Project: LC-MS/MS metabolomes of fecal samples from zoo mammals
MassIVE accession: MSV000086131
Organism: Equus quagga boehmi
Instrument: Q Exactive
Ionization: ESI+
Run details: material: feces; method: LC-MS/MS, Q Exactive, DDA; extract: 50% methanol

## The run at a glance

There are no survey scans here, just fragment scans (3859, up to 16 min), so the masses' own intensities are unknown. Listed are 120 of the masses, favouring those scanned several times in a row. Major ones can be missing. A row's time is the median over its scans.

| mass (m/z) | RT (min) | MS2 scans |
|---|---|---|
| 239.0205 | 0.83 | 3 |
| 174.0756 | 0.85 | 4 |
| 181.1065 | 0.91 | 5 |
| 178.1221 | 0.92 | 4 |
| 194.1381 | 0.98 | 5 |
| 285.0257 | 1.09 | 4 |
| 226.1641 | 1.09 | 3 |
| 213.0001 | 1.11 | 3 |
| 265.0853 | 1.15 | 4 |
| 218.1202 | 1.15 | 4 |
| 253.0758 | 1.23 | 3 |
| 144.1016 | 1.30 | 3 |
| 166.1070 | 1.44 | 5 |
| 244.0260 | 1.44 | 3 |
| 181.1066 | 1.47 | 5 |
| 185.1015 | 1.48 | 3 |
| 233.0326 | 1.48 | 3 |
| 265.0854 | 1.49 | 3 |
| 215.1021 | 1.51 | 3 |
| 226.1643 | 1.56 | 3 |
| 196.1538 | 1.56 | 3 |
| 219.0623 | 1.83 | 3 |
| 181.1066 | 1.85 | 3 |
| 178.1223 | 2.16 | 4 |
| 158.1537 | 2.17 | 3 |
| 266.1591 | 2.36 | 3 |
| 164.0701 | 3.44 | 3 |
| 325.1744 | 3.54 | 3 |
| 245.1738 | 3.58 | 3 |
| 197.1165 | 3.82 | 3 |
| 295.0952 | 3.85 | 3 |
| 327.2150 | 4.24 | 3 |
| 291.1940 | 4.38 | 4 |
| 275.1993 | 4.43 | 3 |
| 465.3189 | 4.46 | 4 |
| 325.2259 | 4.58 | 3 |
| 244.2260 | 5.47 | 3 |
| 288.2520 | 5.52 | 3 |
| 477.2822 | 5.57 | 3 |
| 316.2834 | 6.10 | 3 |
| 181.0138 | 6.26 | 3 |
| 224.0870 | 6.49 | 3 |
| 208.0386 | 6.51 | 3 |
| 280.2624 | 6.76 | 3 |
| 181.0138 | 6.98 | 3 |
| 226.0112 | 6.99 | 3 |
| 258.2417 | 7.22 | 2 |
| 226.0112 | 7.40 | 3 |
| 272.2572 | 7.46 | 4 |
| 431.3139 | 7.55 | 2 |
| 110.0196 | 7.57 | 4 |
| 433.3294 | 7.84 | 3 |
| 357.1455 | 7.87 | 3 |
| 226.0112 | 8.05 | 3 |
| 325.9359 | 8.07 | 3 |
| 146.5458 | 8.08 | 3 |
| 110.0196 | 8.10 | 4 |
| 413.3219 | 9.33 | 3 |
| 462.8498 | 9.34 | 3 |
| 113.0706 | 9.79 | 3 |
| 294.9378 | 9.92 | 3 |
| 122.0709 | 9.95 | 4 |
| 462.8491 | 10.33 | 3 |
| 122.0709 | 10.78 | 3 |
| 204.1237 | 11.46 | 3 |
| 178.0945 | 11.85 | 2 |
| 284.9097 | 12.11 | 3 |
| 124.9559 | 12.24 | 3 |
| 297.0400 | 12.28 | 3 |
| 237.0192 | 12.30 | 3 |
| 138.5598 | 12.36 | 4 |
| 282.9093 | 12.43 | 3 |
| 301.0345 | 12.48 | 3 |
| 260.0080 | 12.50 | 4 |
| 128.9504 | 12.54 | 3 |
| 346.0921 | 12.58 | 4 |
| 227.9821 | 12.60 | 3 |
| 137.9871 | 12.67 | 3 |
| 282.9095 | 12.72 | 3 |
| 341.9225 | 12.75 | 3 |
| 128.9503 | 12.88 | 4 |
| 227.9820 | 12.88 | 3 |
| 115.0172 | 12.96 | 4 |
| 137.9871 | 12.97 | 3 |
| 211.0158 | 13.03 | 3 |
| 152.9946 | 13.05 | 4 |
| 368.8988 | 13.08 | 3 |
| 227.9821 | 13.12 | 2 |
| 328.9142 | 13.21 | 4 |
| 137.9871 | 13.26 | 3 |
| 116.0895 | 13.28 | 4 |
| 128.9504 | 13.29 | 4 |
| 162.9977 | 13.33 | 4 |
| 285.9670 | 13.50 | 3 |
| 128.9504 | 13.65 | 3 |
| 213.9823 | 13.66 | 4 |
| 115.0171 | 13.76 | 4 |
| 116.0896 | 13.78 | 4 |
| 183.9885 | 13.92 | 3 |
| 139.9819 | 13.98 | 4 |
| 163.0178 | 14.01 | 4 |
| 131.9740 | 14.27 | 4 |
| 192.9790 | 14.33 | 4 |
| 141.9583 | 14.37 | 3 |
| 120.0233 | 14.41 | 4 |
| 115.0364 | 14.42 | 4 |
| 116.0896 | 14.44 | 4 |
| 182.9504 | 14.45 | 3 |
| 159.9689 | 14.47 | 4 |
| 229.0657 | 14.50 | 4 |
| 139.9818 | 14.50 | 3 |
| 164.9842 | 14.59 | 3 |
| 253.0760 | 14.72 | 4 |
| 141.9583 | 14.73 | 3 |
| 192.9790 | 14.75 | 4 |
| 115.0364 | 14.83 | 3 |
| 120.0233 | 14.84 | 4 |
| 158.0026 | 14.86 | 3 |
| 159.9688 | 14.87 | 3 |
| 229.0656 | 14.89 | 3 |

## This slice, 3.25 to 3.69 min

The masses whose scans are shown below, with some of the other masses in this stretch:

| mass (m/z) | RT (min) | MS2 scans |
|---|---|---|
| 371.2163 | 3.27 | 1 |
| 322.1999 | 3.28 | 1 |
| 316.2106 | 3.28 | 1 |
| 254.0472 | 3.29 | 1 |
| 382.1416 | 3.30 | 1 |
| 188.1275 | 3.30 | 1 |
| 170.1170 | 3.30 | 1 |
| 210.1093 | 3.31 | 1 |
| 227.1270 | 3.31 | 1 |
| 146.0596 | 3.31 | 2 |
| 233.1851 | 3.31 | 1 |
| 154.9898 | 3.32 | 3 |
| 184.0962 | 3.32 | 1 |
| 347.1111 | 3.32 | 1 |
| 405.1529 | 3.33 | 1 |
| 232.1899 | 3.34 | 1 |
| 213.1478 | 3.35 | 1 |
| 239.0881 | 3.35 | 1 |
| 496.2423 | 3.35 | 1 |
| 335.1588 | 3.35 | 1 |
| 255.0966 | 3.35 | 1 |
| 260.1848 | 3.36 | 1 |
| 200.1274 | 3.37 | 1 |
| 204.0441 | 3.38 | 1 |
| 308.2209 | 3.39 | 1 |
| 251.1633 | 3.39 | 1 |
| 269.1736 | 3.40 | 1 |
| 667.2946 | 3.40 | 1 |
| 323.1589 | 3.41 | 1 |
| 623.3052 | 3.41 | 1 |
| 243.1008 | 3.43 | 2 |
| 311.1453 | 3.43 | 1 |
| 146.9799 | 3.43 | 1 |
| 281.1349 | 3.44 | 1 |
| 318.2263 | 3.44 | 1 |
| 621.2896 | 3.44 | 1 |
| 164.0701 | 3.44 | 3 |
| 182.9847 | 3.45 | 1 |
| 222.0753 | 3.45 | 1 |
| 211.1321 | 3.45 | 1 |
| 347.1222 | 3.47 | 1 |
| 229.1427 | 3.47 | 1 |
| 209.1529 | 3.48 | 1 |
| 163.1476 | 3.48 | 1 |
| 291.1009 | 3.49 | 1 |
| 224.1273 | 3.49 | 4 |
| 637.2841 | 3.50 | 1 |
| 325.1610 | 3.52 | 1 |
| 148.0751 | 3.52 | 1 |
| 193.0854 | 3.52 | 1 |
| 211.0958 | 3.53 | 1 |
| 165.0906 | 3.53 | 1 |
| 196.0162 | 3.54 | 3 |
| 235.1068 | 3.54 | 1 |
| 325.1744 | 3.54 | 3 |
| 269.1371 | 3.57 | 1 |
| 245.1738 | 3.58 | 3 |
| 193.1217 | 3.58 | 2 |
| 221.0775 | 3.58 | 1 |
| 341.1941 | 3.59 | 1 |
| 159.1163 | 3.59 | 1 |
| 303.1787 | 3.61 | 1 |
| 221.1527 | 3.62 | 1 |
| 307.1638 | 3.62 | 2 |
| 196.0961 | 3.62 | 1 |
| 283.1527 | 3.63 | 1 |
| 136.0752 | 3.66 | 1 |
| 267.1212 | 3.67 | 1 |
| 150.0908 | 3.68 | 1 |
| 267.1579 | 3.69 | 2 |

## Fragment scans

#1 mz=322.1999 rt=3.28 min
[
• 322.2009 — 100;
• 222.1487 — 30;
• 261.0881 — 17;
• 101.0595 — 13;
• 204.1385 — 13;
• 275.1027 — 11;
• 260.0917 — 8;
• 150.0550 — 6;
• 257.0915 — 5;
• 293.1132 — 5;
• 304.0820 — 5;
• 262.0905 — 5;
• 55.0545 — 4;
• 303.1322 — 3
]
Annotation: Best ion formula, uncertain: C18H28NO4+.
Fragment ions:
  322.2009 = C18H28NO4+ precursor
  222.1487 = C13H20NO2+ (C5H8O2 lost)
  204.1385 = C13H18NO+ (C5H10O3 lost)
  150.0550 = C8H8NO2+ (C10H20O2 lost)
  101.0595 = C5H9O2+
  55.0545 = C4H7+

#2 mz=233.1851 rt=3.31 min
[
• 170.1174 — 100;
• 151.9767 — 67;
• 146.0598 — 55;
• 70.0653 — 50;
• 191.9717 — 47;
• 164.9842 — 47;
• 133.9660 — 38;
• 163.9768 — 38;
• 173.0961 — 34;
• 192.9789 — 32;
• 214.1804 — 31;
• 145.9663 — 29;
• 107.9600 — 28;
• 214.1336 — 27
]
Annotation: Best ion formula, uncertain: C11H25N2O3+. Another ion of the same compound would help confirm this. Much of the strong signal is not assigned to this ion.

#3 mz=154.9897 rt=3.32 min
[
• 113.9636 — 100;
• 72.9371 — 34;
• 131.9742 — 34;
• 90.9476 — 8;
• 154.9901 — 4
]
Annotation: Likely inorganic or metal-containing ion.

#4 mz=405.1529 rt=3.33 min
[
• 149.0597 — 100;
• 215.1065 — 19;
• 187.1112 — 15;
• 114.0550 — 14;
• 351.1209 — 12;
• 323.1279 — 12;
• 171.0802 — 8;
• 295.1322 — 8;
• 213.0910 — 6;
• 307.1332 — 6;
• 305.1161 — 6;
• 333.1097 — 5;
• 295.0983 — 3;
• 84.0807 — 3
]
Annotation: Ion C21H25O8+, likely [M+H]+ of C21H24O8; structure open.
Fragment ions:
  323.1279 = C20H19O4+
  307.1332 = C20H19O3+
  305.1161 = C20H17O3+
  295.1322 = C19H19O3+ (C2H6O5 lost)
  215.1065 = C14H15O2+ (C7H10O6 lost)
  213.0910 = C14H13O2+ (C7H12O6 lost)
  187.1112 = C13H15O+
  171.0802 = C12H11O+
  149.0597 = C9H9O2+

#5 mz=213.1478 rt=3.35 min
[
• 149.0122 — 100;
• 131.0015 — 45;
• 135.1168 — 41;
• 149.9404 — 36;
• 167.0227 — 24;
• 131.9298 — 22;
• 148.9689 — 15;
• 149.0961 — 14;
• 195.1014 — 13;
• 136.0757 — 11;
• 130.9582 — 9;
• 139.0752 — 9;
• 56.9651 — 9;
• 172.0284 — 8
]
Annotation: The ion is C12H21O3+. This scan alone may not settle the call. Much of the strong signal is not assigned to this ion.

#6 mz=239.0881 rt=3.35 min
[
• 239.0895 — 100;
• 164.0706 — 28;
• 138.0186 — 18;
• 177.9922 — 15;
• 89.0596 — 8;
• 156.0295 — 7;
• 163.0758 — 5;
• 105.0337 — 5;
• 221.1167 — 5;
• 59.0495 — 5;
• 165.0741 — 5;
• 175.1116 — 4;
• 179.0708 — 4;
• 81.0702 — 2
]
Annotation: Best ion formula, uncertain: C10H16NaO5+. The call may need more than this one scan.

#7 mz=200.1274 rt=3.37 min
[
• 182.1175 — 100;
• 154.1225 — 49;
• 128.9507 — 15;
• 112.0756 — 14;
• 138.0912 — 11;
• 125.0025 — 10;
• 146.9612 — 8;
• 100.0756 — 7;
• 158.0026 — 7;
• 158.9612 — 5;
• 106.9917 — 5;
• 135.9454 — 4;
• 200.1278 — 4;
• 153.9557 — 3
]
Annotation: Ion C10H18NO3+, likely [M+H]+ of C10H17NO3; structure open. This scan alone may not settle the call.
Chance of each structure for C10H17NO3 [M+H]+:
  5-(2-oxopiperidin-1-yl)pentanoic acid, O=C(O)CCCCN1CCCCC1=O (39%)
  something else (61%)
Fragment ions:
  200.1278 = C10H18NO3+ precursor
  182.1175 = C10H16NO2+ (H2O lost)
  154.1225 = C9H16NO+ (CH2O2 lost)
  138.0912 = C8H12NO+ (C2H6O2 lost)
  112.0756 = C6H10NO+ (C4H8O2 lost)
  100.0756 = C5H10NO+ (C5H8O2 lost)

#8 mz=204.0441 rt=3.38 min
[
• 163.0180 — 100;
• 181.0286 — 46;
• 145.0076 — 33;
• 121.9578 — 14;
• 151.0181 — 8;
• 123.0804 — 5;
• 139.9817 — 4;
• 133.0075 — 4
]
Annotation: Best ion formula, uncertain: C14H6NO+. Possibly formed in the source.

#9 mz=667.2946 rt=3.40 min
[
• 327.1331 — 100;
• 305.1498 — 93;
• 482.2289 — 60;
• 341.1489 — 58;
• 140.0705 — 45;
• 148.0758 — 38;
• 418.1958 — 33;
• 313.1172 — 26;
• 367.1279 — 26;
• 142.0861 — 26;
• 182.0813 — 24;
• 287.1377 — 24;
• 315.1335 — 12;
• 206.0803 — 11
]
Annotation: Ion C34H43N4O10+, likely [M+H]+ of C34H42N4O10; structure open.
Fragment ions:
  482.2289 = C26H32N3O6+ (C8H11NO4 lost)
  418.1958 = C21H28N3O6+
  367.1279 = C20H19N2O5+
  341.1489 = C19H21N2O4+
  327.1331 = C18H19N2O4+
  315.1335 = C17H19N2O4+
  313.1172 = C17H17N2O4+
  305.1498 = C16H21N2O4+
  287.1377 = C16H19N2O3+
  206.0803 = C11H12NO3+
  182.0813 = C9H12NO3+
  148.0758 = C9H10NO+
  142.0861 = C7H12NO2+
  140.0705 = C7H10NO2+

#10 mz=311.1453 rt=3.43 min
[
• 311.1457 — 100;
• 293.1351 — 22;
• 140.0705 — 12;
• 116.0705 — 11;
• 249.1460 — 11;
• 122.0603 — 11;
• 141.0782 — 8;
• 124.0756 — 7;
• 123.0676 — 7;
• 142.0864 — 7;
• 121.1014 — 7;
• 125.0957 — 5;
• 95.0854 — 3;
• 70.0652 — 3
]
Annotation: Losses from the precursor: H2O to 293.1351. Low-mass fragments fit 142.0864 C7H12NO2+, 121.1014 C9H13+, 116.0705 C5H10NO2+, 95.0854 C7H11+, 70.0652 C4H8N+.

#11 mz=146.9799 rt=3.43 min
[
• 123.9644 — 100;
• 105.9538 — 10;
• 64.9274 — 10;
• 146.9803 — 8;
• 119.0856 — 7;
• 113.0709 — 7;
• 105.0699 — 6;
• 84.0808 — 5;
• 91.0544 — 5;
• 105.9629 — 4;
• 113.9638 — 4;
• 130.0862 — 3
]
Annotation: Likely inorganic or metal-containing ion. This scan alone may not settle the call.

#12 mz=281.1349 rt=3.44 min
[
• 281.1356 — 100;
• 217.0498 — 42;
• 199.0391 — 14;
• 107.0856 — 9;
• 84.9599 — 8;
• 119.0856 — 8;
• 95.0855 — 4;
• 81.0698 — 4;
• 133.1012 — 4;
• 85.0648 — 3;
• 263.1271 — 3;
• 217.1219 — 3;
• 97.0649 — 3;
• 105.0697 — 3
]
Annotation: Low-mass fragments fit 119.0856 C9H11+, 107.0856 C8H11+, 105.0697 C8H9+, 97.0649 C6H9O+, 95.0855 C7H11+, 85.0648 C5H9O+, 81.0698 C6H9+.

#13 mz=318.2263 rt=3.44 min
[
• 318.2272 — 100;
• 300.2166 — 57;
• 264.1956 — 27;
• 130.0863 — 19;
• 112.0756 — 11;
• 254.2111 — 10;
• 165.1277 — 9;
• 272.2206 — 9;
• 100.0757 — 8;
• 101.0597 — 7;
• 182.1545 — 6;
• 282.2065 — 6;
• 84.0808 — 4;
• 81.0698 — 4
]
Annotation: Ion C16H32NO5+, likely [M+H]+ of C16H31NO5; structure open.
Fragment ions:
  318.2272 = C16H32NO5+ precursor
  300.2166 = C16H30NO4+ (H2O lost)
  282.2065 = C16H28NO3+ (2 H2O lost)
  264.1956 = C16H26NO2+ (3 H2O lost)
  254.2111 = C15H28NO2+ (CH2O2 + H2O lost)
  182.1545 = C11H20NO+ (C5H12O4 lost)
  165.1277 = C11H17O+
  130.0863 = C6H12NO2+ (C10H20O3 lost)
  112.0756 = C6H10NO+
  101.0597 = C5H9O2+
  100.0757 = C5H10NO+
  84.0808 = C5H10N+
  81.0698 = C6H9+

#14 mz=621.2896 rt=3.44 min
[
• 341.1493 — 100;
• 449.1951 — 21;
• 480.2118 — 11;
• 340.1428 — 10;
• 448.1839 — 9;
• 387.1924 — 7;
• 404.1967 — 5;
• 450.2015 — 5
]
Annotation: Ion C33H41N4O8+, likely [M+H]+ of C33H40N4O8; structure open.
Fragment ions:
  480.2118 = C26H30N3O6+ (C7H11NO2 lost)
  450.2015 = C25H28N3O5+ (C8H13NO3 lost)
  449.1951 = C27H29O6+ (C6H12N4O2 lost)
  404.1967 = C24H26N3O3+
  387.1924 = C21H27N2O5+
  341.1493 = C19H21N2O4+
  340.1428 = C19H20N2O4+•

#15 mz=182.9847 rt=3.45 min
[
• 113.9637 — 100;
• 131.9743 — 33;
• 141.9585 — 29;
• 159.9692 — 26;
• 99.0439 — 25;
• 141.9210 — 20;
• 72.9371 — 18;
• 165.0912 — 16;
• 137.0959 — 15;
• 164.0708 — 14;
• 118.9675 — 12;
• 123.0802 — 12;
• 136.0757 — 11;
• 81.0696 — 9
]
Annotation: Probably not a sample metabolite as such: iron adduct ion, FeC5H7N2O2+. This scan alone may not settle the call.

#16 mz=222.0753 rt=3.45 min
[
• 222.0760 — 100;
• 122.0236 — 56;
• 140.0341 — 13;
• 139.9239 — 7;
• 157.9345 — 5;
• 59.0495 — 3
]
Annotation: Best ion formula, uncertain: C11H12NO4+.
Fragment ions:
  222.0760 = C11H12NO4+ precursor
  140.0341 = C6H6NO3+ (C5H6O lost)
  122.0236 = C6H4NO2+ (C5H8O2 lost)
  59.0495 = C3H7O+ (C8H5NO3 lost)

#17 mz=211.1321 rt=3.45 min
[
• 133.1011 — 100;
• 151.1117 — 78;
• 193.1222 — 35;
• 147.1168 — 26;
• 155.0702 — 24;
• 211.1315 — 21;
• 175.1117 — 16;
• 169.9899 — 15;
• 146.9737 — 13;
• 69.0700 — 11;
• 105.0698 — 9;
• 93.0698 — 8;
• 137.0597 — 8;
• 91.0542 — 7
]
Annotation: Neutral formula C12H18O3 ([M+H]+); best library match Jasmonic acid, SMILES CCC=CCC1C(=O)CCC1CC(=O)O.
Fragment ions:
  211.1315 = C12H19O3+ precursor
  193.1222 = C12H17O2+ (H2O lost)
  175.1117 = C12H15O+ (2 H2O lost)
  155.0702 = C8H11O3+ from *CC1C(=O)CCC1CC(=O)O
  151.1117 = C10H15O+ from *C1CCC(=O)C1CC=CCC
  147.1168 = C11H15+ (CH2O2 + H2O lost)
  137.0597 = C8H9O2+ (C4H10O lost)
  133.1011 = C10H13+ (C2H6O3 lost)
  105.0698 = C8H9+ (C4H10O3 lost)
  93.0698 = C7H9+ (C5H10O3 lost)
  91.0542 = C7H7+ (C5H12O3 lost)
  69.0700 = C5H9+ from *CC=CCC

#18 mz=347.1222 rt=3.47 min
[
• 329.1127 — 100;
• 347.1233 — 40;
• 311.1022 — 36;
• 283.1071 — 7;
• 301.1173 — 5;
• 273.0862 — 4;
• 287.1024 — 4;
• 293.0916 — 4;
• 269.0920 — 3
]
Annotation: Ion C17H19N2O6+, likely [M+H]+ of C17H18N2O6; structure open.
Chance of each structure for C17H18N2O6 [M+H]+:
  O=Cc1cc(CCC(=O)O)c(Cc2[nH]c(C=O)cc2CCC(=O)O)[nH]1 (21%)
  something else (79%)
Fragment ions:
  347.1233 = C17H19N2O6+ precursor
  329.1127 = C17H17N2O5+ (H2O lost)
  311.1022 = C17H15N2O4+ (2 H2O lost)
  301.1173 = C16H17N2O4+ (CH2O2 lost)
  293.0916 = C17H13N2O3+ (3 H2O lost)
  287.1024 = C15H15N2O4+ (C2H4O2 lost)
  283.1071 = C16H15N2O3+ (CH2O2 + H2O lost)
  273.0862 = C14H13N2O4+ (C3H6O2 lost)

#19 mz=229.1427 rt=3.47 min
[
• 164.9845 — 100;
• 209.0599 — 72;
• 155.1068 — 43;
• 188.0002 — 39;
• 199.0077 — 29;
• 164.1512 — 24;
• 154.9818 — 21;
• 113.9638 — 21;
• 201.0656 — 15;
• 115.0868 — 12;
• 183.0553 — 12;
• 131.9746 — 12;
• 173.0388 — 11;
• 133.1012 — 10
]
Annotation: The ion is C12H21O4+. Another ion of the same compound would help confirm this. Much of the strong signal is not assigned to this ion.

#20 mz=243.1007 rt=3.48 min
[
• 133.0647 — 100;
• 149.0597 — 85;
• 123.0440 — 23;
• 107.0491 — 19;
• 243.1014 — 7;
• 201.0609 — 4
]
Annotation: Formula C15H14O3, ion [M+H]+. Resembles Equol (Oc1ccc(C2COc3cc(O)ccc3C2)cc1) but not peak for peak; possibly an isomer.
Fragment ions:
  243.1014 = C15H15O3+ precursor
  149.0597 = C9H9O2+ (C6H6O lost)
  133.0647 = C9H9O+ (C6H6O2 lost)
  123.0440 = C7H7O2+ (C8H8O lost)
  107.0491 = C7H7O+ (C8H8O2 lost)

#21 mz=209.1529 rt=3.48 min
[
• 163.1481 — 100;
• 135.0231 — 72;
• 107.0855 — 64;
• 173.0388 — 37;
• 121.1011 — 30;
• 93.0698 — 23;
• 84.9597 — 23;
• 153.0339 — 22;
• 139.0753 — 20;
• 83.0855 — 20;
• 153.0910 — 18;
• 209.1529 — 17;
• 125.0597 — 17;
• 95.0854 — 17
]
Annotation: The ion is C13H21O2+.
Fragment ions:
  209.1529 = C13H21O2+ precursor
  163.1481 = C12H19+ (CH2O2 lost)
  153.0910 = C9H13O2+ (C4H8 lost)
  139.0753 = C8H11O2+ (C5H10 lost)
  125.0597 = C7H9O2+ (C6H12 lost)
  121.1011 = C9H13+ (C4H8O2 lost)
  107.0855 = C8H11+ (C5H10O2 lost)
  95.0854 = C7H11+ (C6H10O2 lost)
  93.0698 = C7H9+ (C6H12O2 lost)
  83.0855 = C6H11+ (C7H10O2 lost)

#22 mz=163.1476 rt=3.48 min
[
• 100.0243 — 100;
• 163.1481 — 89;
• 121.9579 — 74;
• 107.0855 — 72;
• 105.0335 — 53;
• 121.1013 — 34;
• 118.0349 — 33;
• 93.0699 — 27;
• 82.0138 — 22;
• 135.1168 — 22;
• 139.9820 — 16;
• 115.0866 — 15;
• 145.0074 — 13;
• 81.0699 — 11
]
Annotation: The ion is C12H19+. This scan alone may not settle the call.

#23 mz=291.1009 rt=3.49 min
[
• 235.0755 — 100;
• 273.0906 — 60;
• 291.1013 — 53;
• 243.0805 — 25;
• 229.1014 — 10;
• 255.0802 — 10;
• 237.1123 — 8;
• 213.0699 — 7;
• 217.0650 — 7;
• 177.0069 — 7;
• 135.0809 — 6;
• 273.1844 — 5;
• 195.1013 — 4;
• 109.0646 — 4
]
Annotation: Level 4: C19H15O3+.
Fragment ions:
  291.1013 = C19H15O3+ precursor
  273.0906 = C19H13O2+ (H2O lost)
  255.0802 = C19H11O+ (2 H2O lost)
  243.0805 = C18H11O+ (CH4O2 lost)
  235.0755 = C16H11O2+ (C3H4O lost)
  229.1014 = C18H13+ (CH2O3 lost)
  217.0650 = C16H9O+ (C3H6O2 lost)
  213.0699 = C17H9+ (C2H6O3 lost)
  109.0646 = C7H9O+ (C12H6O2 lost)

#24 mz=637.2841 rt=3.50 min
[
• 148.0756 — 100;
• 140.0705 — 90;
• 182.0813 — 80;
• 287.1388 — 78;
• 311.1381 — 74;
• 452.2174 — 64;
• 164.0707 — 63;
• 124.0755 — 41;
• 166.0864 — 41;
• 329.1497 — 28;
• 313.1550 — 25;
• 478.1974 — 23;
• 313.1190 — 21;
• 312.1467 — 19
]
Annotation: Best ion formula, uncertain: C33H41N4O9+.
Fragment ions:
  478.1974 = C26H28N3O6+ (C7H13NO3 lost)
  452.2174 = C25H30N3O5+ (C8H11NO4 lost)
  329.1497 = C18H21N2O4+
  313.1550 = C18H21N2O3+
  313.1190 = C17H17N2O4+
  312.1467 = C18H20N2O3+•
  311.1381 = C18H19N2O3+
  287.1388 = C16H19N2O3+
  182.0813 = C9H12NO3+
  166.0864 = C9H12NO2+
  164.0707 = C9H10NO2+
  148.0756 = C9H10NO+
  140.0705 = C7H10NO2+
  124.0755 = C7H10NO+

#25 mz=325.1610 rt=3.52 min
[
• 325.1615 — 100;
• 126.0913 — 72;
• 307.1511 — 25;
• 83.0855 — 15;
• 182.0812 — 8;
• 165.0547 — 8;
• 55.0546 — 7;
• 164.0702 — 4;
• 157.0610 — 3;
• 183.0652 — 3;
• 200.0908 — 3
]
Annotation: Best ion formula, uncertain: C15H26NaO6+.

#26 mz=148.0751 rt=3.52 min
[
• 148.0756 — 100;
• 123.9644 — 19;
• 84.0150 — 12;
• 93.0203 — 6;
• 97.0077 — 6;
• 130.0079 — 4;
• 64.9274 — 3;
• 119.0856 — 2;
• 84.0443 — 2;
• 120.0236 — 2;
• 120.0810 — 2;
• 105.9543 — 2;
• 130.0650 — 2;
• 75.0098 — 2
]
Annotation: Ion C9H10NO+, likely [M+H]+ of C9H9NO; structure open.

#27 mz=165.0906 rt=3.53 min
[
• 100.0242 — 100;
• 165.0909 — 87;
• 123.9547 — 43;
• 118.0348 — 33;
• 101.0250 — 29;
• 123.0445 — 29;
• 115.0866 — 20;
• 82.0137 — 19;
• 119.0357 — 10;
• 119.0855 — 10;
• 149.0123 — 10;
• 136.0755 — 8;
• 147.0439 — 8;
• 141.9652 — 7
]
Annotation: Best ion formula, uncertain: C10H13O2+. Possibly formed in the source. Much of the strong signal is not assigned to this ion.

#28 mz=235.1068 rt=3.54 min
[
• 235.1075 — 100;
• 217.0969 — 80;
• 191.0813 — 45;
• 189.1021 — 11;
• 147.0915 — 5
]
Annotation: [M+H]+ of C12H14N2O3; best candidate, uncertain: 4-(2-hydroxyethyl)-6,7-dimethyl-1H-quinoxaline-2,3-dione, Cc1cc2[nH]c(=O)c(=O)n(CCO)c2cc1C.
Chance of each structure for C12H14N2O3 [M+H]+:
  4-(2-hydroxyethyl)-6,7-dimethyl-1H-quinoxaline-2,3-dione, Cc1cc2[nH]c(=O)c(=O)n(CCO)c2cc1C (56%)
  something else (44%)
Fragment ions:
  235.1075 = C12H15N2O3+ precursor
  217.0969 = C12H13N2O2+ (H2O lost)
  191.0813 = C10H11N2O2+ (C2H4O lost)
  189.1021 = C11H13N2O+ (CH2O2 lost)
  147.0915 = C9H11N2+ (C3H4O3 lost)

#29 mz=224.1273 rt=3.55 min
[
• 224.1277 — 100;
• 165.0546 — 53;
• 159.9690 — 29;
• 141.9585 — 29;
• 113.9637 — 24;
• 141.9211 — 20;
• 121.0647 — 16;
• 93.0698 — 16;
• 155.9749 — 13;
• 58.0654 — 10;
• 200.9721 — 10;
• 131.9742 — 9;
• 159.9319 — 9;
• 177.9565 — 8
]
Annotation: The ion is C12H18NO3+. This scan alone may not settle the call.

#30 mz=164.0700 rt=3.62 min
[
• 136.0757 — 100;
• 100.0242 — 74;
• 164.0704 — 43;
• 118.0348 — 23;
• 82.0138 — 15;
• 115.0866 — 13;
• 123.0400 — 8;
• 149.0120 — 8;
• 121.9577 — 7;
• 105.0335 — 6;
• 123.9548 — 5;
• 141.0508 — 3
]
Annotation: The ion is C9H10NO2+. Another ion of the same compound would help confirm this.

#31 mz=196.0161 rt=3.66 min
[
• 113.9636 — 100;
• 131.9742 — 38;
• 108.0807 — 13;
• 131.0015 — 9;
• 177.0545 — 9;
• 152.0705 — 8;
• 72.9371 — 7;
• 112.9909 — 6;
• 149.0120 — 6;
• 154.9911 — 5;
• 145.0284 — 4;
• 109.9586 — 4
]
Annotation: Probably not a sample metabolite as such: iron adduct ion, FeC6H10N3O+.

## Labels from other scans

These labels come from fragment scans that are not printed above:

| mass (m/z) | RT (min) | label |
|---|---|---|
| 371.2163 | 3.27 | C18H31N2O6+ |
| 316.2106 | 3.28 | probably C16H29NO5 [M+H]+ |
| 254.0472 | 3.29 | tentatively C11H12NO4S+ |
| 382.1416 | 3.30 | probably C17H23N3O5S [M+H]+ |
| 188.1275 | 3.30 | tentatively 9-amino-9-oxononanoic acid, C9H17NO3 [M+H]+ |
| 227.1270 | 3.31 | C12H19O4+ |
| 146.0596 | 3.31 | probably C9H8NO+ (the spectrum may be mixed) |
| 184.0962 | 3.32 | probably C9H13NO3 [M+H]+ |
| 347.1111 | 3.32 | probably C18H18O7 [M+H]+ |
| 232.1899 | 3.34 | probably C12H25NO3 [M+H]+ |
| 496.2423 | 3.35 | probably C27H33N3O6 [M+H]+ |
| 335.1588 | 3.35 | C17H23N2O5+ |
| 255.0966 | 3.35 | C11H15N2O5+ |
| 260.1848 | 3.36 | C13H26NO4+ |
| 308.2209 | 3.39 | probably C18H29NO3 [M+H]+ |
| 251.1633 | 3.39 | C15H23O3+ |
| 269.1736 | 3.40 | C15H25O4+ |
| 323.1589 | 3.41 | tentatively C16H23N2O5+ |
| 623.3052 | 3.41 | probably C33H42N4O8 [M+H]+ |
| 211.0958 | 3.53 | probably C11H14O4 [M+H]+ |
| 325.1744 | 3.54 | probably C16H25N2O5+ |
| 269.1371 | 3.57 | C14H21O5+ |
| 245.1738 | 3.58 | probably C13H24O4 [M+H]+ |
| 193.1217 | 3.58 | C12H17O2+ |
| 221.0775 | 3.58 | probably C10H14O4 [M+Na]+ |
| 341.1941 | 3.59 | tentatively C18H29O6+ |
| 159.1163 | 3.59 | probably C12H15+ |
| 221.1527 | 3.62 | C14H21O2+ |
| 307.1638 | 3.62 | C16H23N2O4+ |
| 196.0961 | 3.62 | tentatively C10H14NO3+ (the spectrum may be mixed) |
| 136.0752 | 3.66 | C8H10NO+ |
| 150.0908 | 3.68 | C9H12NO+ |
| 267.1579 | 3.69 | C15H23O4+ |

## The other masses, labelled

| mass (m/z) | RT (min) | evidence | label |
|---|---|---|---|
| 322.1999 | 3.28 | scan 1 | tentatively C18H28NO4+ |
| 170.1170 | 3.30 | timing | probably [M+H-H2O]+ of the molecule that gives 188.1275 (tentatively 9-amino-9-oxononanoic acid) |
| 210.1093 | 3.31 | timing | probably [M+Na]+ of the molecule that gives 188.1275 (tentatively 9-amino-9-oxononanoic acid) |
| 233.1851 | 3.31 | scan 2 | tentatively C11H25N2O3+ (the spectrum may be mixed) |
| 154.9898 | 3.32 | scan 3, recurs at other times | probably an inorganic or metal-containing ion (perhaps background, or a peak's tail) |
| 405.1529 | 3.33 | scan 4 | probably C21H24O8 [M+H]+ |
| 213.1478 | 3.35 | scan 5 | probably C12H21O3+ (the spectrum may be mixed) |
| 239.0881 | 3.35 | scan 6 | tentatively C10H16NaO5+ |
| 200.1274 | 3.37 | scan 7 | probably C10H17NO3 [M+H]+ |
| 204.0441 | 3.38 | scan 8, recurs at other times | tentatively C14H6NO+ (perhaps background, or a peak's tail) |
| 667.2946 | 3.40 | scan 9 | probably C34H42N4O10 [M+H]+ |
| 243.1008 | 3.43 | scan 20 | tentatively Equol or an isomer, C15H14O3 [M+H]+ |
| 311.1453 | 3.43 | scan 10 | unknown |
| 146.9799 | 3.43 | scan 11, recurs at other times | probably an inorganic or metal-containing ion (perhaps background, or a peak's tail) |
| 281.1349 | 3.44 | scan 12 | unknown |
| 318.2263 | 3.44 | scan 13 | probably C16H31NO5 [M+H]+ |
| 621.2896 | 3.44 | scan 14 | probably C33H40N4O8 [M+H]+ |
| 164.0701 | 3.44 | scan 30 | probably C9H10NO2+ |
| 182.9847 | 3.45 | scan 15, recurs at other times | probably an iron adduct ion (perhaps background, or a peak's tail) |
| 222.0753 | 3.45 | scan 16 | tentatively C11H12NO4+ |
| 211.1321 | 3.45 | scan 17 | putatively Jasmonic acid, C12H18O3 [M+H]+ |
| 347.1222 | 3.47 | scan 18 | probably C17H18N2O6 [M+H]+ |
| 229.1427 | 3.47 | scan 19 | probably C12H21O4+ (the spectrum may be mixed) |
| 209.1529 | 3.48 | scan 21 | C13H21O2+ |
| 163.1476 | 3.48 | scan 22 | probably C12H19+ |
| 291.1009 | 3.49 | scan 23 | C19H15O3+ |
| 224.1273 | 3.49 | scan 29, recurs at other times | probably C12H18NO3+ (perhaps background, or a peak's tail) |
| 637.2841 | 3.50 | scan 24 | tentatively C33H41N4O9+ |
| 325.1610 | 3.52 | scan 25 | tentatively C15H26NaO6+ |
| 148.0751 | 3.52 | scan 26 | probably C9H9NO [M+H]+ |
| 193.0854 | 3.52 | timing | probably [M+H-H2O]+ of the molecule that gives 211.0958 (C11H14O4) |
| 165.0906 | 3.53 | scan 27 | tentatively C10H13O2+ (the spectrum may be mixed) |
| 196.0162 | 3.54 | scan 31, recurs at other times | probably an iron adduct ion (perhaps background, or a peak's tail) |
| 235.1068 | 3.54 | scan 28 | tentatively 4-(2-hydroxyethyl)-6,7-dimethyl-1H-quinoxaline-2,3-dione, C12H14N2O3 [M+H]+ |
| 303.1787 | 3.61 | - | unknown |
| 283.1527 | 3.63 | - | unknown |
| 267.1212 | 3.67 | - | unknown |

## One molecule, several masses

- At 3.30 min, 3 masses probably come from one molecule, tentatively 9-amino-9-oxononanoic acid (C9H17NO3): 188.1275 [M+H]+, 210.1093 [M+Na]+ and 170.1170 [M+H-H2O]+.
- At 3.53 min, 2 masses probably come from one molecule, C11H14O4: 211.0958 [M+H]+ and 193.0854 [M+H-H2O]+.